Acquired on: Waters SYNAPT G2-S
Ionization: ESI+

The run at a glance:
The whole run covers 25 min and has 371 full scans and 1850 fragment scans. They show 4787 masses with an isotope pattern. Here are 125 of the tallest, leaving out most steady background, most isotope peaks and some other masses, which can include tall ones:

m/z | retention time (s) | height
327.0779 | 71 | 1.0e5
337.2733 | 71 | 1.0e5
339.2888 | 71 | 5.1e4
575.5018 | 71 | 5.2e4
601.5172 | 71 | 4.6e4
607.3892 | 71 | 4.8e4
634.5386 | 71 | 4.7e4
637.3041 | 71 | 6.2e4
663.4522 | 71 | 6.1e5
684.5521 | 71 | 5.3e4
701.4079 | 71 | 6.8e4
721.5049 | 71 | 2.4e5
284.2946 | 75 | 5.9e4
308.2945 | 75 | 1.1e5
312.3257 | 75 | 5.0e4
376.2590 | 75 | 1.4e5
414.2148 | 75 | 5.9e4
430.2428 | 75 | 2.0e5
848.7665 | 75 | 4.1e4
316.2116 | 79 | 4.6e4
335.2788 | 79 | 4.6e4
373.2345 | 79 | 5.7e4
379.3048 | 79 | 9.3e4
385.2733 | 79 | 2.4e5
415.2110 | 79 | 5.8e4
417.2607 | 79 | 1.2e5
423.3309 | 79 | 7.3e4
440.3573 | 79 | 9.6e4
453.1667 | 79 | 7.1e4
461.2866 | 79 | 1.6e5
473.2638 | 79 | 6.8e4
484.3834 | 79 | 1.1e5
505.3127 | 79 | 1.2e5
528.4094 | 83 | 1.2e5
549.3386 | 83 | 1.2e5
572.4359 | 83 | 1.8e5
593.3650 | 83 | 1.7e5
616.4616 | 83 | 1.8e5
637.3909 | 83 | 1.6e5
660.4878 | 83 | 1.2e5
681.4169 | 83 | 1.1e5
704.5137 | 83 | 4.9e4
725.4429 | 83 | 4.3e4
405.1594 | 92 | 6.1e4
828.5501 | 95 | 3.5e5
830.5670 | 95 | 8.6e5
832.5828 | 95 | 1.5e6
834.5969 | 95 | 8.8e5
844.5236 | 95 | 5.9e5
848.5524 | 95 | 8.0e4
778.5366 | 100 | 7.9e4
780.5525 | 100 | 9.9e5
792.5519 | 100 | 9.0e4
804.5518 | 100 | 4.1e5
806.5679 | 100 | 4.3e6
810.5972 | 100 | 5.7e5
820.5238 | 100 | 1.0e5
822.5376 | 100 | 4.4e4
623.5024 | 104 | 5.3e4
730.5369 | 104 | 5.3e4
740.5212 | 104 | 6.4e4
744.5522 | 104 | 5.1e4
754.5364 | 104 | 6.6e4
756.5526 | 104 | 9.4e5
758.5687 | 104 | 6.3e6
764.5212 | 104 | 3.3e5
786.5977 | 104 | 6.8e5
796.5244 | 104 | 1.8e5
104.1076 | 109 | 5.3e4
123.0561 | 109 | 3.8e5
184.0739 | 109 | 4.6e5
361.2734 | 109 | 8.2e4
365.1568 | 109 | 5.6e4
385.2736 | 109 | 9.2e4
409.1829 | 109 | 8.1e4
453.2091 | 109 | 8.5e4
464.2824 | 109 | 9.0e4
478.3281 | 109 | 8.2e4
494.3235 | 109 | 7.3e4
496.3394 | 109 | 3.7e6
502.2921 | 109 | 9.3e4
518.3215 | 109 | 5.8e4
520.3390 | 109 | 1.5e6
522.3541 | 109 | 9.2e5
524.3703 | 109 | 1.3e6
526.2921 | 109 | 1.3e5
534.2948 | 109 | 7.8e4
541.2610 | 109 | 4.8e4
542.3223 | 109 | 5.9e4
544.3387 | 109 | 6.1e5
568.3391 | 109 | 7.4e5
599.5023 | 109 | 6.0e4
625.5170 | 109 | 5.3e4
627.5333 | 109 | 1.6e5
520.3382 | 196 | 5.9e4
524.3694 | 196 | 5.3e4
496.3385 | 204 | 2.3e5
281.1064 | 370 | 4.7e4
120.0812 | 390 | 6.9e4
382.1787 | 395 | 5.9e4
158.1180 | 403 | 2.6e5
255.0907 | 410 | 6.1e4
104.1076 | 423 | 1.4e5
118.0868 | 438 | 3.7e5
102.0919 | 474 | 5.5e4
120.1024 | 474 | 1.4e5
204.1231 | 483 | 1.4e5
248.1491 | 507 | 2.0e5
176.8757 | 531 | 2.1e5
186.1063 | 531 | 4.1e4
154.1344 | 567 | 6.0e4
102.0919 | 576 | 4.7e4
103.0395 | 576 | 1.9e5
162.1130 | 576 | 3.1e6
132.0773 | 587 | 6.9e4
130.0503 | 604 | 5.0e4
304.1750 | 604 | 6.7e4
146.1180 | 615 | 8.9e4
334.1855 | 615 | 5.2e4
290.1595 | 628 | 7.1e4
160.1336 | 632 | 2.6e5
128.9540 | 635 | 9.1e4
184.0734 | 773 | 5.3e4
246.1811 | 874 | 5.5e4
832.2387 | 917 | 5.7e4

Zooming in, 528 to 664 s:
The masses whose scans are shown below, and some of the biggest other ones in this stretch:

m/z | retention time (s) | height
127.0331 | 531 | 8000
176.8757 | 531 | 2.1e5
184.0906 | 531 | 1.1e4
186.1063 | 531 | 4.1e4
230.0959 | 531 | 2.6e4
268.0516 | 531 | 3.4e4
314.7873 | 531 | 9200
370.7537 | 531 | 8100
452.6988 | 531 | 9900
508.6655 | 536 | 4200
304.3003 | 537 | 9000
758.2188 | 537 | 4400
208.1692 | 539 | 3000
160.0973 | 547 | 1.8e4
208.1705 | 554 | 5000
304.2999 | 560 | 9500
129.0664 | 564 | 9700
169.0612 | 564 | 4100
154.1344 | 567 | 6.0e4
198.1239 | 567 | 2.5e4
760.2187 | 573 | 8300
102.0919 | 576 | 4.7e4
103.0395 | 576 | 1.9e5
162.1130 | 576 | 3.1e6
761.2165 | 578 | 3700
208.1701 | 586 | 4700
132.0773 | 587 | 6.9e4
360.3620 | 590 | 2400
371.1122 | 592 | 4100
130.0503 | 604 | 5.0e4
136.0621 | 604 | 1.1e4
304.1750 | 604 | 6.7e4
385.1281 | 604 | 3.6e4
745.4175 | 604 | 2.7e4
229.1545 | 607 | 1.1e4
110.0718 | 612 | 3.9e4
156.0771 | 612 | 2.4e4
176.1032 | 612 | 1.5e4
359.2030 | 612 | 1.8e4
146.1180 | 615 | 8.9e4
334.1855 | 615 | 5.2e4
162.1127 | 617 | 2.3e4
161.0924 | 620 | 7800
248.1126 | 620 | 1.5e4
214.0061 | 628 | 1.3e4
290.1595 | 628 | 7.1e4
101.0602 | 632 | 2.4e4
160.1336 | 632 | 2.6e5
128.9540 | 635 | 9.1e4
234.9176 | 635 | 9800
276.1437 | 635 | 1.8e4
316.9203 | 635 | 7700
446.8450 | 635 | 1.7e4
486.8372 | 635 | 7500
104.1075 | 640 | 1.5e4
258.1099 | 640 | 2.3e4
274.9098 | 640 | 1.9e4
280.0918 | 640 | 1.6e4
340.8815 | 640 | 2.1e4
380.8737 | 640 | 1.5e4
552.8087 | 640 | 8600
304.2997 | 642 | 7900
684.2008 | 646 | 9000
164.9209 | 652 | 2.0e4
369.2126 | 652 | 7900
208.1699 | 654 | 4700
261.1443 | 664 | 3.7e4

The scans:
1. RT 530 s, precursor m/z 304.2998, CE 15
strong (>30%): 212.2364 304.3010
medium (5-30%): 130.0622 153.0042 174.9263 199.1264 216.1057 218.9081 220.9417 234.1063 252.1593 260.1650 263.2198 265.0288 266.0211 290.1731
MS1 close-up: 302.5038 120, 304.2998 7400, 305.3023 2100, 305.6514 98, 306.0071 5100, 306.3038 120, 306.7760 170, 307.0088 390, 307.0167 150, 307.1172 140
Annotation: [M]+ of C21H38N; a weak lead is Benzododecinium, CCCCCCCCCCCC[N+](C)(C)Cc1ccccc1 or something close to it. (p = 0.65).
Annotated peaks: 212.2364 C14H30N+ loss of C7H8 | 304.3010 precursor
Structure candidates for C21H38N [M]+, most likely first: Benzododecinium, CCCCCCCCCCCC[N+](C)(C)Cc1ccccc1 43% | something else 57%

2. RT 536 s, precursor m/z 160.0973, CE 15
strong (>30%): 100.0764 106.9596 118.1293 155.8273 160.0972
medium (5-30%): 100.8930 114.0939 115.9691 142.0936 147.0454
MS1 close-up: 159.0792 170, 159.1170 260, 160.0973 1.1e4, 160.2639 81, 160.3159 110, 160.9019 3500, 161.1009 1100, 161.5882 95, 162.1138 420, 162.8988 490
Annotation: The ion is C7H14NO3+. This scan alone may not settle the call.

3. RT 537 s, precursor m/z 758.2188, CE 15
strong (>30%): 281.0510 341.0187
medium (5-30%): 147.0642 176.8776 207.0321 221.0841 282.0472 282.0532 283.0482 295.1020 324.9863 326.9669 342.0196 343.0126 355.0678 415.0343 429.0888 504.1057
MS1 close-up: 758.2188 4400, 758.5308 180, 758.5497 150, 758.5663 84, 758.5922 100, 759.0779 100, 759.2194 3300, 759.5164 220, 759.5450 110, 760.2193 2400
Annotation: Reads as siloxane background ion. (p = 0.95)

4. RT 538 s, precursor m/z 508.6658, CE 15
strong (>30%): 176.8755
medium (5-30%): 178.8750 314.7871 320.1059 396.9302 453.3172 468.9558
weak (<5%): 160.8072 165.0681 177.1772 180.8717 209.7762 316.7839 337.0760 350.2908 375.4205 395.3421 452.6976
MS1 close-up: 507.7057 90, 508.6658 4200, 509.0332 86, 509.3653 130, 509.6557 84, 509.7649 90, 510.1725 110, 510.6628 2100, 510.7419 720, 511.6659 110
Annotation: Reads as inorganic or metal-containing ion. (p = 0.80)

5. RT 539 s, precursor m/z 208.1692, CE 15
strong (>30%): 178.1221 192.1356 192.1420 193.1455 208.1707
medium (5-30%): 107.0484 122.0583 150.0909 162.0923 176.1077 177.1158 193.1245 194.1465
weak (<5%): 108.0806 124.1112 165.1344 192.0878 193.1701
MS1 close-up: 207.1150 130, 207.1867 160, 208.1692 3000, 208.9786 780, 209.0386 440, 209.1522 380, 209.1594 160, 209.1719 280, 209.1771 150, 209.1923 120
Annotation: Best ion formula, uncertain: C13H22NO+. Another ion of the same compound would help confirm this.

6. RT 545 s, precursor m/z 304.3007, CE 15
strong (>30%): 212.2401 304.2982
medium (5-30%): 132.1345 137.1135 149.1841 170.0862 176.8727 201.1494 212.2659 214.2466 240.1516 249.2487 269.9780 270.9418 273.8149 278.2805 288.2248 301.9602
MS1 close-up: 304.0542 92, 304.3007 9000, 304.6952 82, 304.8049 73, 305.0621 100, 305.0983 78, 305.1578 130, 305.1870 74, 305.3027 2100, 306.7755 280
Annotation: The ion is C21H38N+. This scan alone may not settle the call. Much of the strong signal is not assigned to this ion.

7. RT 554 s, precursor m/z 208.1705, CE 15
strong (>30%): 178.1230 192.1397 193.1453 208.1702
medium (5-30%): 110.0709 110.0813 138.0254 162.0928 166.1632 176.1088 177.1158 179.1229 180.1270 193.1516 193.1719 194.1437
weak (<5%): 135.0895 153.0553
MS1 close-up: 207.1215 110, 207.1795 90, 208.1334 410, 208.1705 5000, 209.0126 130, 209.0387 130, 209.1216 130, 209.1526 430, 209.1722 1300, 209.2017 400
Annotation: Best ion formula, uncertain: C13H22NO+. (p = 0.57).
Annotated peaks: 178.1230 C11H16NO+ loss of C2H6 | 192.1397 C12H18NO+ loss of CH4 | 193.1453 C12H19NO+• | 208.1702 precursor
Structure candidates for C13H21NO [M+H]+, most likely first: CC(C)(C)c1ccc(O)c(C(C)(C)C)n1 (in silico) 14% | something else 86%

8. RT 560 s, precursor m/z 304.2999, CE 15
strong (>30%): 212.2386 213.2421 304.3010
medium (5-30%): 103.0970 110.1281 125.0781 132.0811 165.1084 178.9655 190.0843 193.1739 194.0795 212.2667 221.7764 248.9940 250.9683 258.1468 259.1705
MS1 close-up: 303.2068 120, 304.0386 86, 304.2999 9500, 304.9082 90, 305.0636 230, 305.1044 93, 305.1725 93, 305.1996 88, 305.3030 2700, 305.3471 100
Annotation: [M]+ of C21H38N; a weak lead is Benzododecinium, CCCCCCCCCCCC[N+](C)(C)Cc1ccccc1 or something close to it. (p = 0.57).
Annotated peaks: 212.2386 C14H30N+ loss of C7H8 | 304.3010 precursor

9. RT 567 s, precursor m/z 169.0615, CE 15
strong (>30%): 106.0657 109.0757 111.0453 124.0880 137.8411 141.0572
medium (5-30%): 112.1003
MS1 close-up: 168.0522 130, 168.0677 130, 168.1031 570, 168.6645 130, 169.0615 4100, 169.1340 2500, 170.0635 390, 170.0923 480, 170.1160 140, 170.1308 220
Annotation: By mass alone: 111.0453 C6H7O2+, 109.0757 C6H9N2+, 106.0657 C7H8N+. Formula: undetermined. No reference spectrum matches. The spectrum may be mixed.

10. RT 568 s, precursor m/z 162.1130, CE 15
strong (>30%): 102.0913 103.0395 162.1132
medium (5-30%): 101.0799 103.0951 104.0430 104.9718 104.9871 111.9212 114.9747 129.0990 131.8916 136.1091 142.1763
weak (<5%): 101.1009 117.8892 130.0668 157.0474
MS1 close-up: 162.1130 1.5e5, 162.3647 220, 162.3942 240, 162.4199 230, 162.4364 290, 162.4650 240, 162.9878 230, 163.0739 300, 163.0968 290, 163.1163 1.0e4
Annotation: The ion is C7H16NO3+. This scan alone may not settle the call. (p = 0.98).
Annotated peaks: 102.0913 C5H12NO+ loss of C2H4O2 | 103.0395 C4H7O3+ loss of C3H9N | 162.1132 precursor

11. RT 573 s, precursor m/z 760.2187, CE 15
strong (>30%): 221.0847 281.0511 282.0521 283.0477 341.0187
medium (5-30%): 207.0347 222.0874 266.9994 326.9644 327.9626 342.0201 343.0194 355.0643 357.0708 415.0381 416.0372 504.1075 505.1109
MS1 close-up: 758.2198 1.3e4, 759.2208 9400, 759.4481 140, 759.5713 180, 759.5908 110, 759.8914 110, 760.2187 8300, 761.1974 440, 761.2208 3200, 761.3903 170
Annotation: Reads as siloxane background ion. (p = 0.95)

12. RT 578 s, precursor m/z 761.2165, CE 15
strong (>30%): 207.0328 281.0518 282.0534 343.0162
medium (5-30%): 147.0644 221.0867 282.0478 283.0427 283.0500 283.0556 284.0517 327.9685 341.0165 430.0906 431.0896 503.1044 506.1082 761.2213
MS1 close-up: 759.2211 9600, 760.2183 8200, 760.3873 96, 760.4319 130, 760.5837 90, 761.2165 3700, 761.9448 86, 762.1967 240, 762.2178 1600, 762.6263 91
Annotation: Reads as siloxane background ion. (p = 0.95)

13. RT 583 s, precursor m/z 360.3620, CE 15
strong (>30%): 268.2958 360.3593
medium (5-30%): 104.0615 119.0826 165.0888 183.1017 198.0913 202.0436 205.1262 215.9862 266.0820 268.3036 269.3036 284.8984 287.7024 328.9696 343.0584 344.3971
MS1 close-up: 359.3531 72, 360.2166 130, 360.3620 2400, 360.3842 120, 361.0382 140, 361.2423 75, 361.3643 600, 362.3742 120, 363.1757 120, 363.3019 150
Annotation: The ion is C25H46N+. This scan alone may not settle the call. Much of the strong signal is not assigned to this ion.

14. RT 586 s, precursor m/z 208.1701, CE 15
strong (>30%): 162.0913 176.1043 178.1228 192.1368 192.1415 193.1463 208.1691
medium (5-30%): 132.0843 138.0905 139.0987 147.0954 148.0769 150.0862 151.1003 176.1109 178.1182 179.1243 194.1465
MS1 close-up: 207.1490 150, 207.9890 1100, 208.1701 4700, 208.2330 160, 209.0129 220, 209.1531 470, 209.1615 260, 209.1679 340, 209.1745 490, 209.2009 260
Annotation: Best ion formula, uncertain: C13H22NO+. This scan alone may not settle the call.

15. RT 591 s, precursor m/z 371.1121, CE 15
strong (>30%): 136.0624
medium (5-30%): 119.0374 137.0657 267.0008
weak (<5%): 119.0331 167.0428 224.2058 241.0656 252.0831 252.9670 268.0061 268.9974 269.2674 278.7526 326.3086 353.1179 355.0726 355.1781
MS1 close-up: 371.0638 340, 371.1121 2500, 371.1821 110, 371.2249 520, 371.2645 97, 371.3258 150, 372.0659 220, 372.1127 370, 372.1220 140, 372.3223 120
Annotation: Best ion formula, uncertain: C13H19N6O5S+. (p = 0.58).
Annotated peaks: 119.0374 C7H5NO+• | 136.0624 C5H6N5+

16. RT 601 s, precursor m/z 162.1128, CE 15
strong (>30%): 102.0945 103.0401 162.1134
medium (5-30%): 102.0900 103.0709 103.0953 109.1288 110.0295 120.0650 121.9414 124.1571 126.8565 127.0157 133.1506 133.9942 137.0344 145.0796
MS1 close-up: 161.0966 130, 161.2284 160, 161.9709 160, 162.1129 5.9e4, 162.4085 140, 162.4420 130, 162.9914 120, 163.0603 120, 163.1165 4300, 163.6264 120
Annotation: The ion is C7H16NO3+. This scan alone may not settle the call.

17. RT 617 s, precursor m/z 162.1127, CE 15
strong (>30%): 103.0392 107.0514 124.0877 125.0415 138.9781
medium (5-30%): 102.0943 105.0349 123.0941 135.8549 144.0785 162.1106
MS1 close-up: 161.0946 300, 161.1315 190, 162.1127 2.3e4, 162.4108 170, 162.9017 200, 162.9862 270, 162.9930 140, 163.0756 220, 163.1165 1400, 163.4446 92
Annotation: Best ion formula, uncertain: C7H16NO3+. Much of the strong signal is not assigned to this ion.

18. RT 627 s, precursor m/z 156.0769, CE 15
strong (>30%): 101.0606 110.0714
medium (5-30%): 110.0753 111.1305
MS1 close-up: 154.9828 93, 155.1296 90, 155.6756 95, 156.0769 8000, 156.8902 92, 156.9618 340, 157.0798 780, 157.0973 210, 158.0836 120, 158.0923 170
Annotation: C6H10N3O2+; most likely C6H9N3O2 as [M+H]+. No structure assigned. (p = 0.78).
Annotated peaks: 101.0606 C5H9O2+ loss of CHN3 | 110.0714 C5H8N3+ loss of CH2O2
Structure candidates for C6H9N3O2 [M+H]+, most likely first: histidine, NC(Cc1c[nH]cn1)C(=O)O 12% | Cc1ncc(N)n1CC(=O)O (in silico) 10% | something else 78%

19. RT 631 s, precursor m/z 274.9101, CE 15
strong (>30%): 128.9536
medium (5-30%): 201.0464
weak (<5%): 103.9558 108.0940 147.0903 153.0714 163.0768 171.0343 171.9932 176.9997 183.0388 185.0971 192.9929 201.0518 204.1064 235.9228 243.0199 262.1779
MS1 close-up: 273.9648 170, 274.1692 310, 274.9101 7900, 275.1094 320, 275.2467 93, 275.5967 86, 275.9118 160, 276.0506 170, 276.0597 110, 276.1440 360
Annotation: Reads as inorganic or metal-containing ion. (p = 0.80)

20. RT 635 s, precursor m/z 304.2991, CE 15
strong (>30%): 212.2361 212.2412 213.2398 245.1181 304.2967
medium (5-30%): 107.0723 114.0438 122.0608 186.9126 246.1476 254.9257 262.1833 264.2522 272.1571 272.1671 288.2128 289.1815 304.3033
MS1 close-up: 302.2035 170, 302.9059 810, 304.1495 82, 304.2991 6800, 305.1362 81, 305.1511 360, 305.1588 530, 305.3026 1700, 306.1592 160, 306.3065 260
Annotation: [M]+ of C21H38N; a weak lead is Benzododecinium, CCCCCCCCCCCC[N+](C)(C)Cc1ccccc1 or something close to it. Much of the strong signal is not assigned to this ion.

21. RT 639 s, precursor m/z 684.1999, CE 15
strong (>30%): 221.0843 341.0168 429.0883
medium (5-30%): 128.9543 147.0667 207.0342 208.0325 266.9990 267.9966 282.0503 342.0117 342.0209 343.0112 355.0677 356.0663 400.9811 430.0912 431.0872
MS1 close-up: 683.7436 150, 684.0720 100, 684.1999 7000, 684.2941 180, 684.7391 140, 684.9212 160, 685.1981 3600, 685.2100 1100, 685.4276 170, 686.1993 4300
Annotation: Reads as siloxane background ion. (p = 0.95)

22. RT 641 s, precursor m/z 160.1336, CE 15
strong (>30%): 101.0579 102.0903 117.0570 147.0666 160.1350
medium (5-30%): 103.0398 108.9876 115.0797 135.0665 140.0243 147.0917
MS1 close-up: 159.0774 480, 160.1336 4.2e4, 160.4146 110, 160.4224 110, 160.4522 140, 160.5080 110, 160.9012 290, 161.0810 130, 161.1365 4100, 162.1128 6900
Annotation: Formula: undetermined. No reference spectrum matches.

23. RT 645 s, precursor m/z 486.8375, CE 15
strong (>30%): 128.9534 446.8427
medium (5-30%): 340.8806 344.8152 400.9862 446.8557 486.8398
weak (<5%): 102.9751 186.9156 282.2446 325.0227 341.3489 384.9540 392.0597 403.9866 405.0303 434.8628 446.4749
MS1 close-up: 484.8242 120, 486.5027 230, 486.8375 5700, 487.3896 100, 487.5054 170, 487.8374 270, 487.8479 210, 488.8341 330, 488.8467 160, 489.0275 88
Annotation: Reads as inorganic or metal-containing ion. (p = 0.80)

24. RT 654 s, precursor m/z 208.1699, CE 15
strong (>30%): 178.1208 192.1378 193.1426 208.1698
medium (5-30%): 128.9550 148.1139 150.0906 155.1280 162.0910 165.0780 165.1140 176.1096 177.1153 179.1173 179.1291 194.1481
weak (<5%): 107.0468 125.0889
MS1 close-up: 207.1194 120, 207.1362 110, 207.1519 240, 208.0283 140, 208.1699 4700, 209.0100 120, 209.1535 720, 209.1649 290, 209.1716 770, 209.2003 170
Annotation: Best ion formula, uncertain: C13H22NO+. This scan alone may not settle the call.

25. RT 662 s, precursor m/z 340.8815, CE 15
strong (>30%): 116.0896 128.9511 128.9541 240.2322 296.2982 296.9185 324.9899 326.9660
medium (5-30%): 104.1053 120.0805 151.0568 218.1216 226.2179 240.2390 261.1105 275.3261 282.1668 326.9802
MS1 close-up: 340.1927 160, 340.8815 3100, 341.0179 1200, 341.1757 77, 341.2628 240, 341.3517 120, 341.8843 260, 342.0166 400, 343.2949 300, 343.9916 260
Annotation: By mass alone: 120.0805 C8H10N+. Formula: undetermined. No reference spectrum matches.

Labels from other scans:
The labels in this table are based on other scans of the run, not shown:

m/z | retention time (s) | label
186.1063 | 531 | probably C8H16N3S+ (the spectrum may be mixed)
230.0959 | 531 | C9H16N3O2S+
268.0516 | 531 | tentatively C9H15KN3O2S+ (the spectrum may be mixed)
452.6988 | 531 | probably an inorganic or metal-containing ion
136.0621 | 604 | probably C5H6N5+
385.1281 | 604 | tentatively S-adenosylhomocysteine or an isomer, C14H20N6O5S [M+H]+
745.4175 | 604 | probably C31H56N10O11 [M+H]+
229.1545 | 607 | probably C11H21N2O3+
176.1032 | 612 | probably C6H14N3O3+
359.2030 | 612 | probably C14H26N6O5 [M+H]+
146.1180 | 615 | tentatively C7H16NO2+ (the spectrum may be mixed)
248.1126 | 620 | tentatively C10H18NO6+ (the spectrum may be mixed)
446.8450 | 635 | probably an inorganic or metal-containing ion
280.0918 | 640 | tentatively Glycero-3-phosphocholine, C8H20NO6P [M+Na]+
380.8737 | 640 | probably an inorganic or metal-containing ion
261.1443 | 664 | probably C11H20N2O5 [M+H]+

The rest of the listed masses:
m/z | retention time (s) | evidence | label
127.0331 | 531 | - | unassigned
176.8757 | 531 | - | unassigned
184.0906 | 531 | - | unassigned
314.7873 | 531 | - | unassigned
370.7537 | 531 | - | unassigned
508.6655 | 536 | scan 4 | probably an inorganic or metal-containing ion
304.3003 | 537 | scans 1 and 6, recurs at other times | tentatively Benzododecinium or an isomer, C21H38N [M]+, usually a lab contaminant (perhaps background, or a peak's tail)
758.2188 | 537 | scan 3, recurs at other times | probably a siloxane background ion (perhaps background, or a peak's tail)
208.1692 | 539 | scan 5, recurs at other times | tentatively C13H22NO+ (perhaps background, or a peak's tail)
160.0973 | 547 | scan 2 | probably C7H14NO3+
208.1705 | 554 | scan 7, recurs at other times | tentatively C13H22NO+ (perhaps background, or a peak's tail)
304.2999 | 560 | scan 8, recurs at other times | tentatively Benzododecinium or an isomer, C21H38N [M]+, usually a lab contaminant (perhaps background, or a peak's tail)
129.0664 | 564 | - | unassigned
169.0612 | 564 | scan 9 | unassigned
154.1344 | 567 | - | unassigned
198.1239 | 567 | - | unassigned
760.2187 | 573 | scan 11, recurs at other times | probably a siloxane background ion (perhaps background, or a peak's tail)
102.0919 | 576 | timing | probably an in-source fragment of the molecule that gives 162.1130 (C7H16NO3+)
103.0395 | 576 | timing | probably an in-source fragment of the molecule that gives 162.1130 (C7H16NO3+)
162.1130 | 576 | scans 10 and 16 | probably C7H16NO3+
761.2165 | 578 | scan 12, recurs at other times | probably a siloxane background ion (perhaps background, or a peak's tail)
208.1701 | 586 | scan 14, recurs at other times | tentatively C13H22NO+ (perhaps background, or a peak's tail)
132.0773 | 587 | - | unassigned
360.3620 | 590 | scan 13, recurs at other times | probably C25H46N+ (the spectrum may be mixed) (perhaps background, or a peak's tail)
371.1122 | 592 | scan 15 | tentatively C13H19N6O5S+
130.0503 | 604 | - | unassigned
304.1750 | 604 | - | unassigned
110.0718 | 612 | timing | probably an in-source fragment of the molecule that gives 156.0771 (C6H9N3O2)
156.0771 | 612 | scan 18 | probably C6H9N3O2 [M+H]+
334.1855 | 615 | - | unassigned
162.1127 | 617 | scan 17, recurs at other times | tentatively C7H16NO3+ (the spectrum may be mixed) (perhaps background, or a peak's tail)
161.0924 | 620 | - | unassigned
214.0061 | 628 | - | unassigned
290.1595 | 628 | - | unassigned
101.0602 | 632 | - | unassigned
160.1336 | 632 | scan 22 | unassigned
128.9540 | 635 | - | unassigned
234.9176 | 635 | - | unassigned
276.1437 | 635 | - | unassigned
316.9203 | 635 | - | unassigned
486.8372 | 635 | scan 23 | probably an inorganic or metal-containing ion
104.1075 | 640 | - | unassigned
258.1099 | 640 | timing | probably [M+H]+ of the molecule that gives 280.0918 (tentatively Glycero-3-phosphocholine)
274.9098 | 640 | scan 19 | probably an inorganic or metal-containing ion
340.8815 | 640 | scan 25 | unassigned
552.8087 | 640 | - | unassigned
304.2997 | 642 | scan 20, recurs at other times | tentatively Benzododecinium or an isomer, C21H38N [M]+ (the spectrum may be mixed), usually a lab contaminant (perhaps background, or a peak's tail)
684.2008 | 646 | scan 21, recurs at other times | probably a siloxane background ion (perhaps background, or a peak's tail)
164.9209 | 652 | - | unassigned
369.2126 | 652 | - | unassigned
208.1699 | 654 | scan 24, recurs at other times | tentatively C13H22NO+ (perhaps background, or a peak's tail)

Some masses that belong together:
- At 612 s, 2 masses probably come from one molecule, C6H9N3O2: 156.0771 [M+H]+ and 110.0718 fragment.
- At 640 s, 2 masses probably come from one molecule, tentatively Glycero-3-phosphocholine (C8H20NO6P): 280.0918 [M+Na]+ and 258.1099 [M+H]+.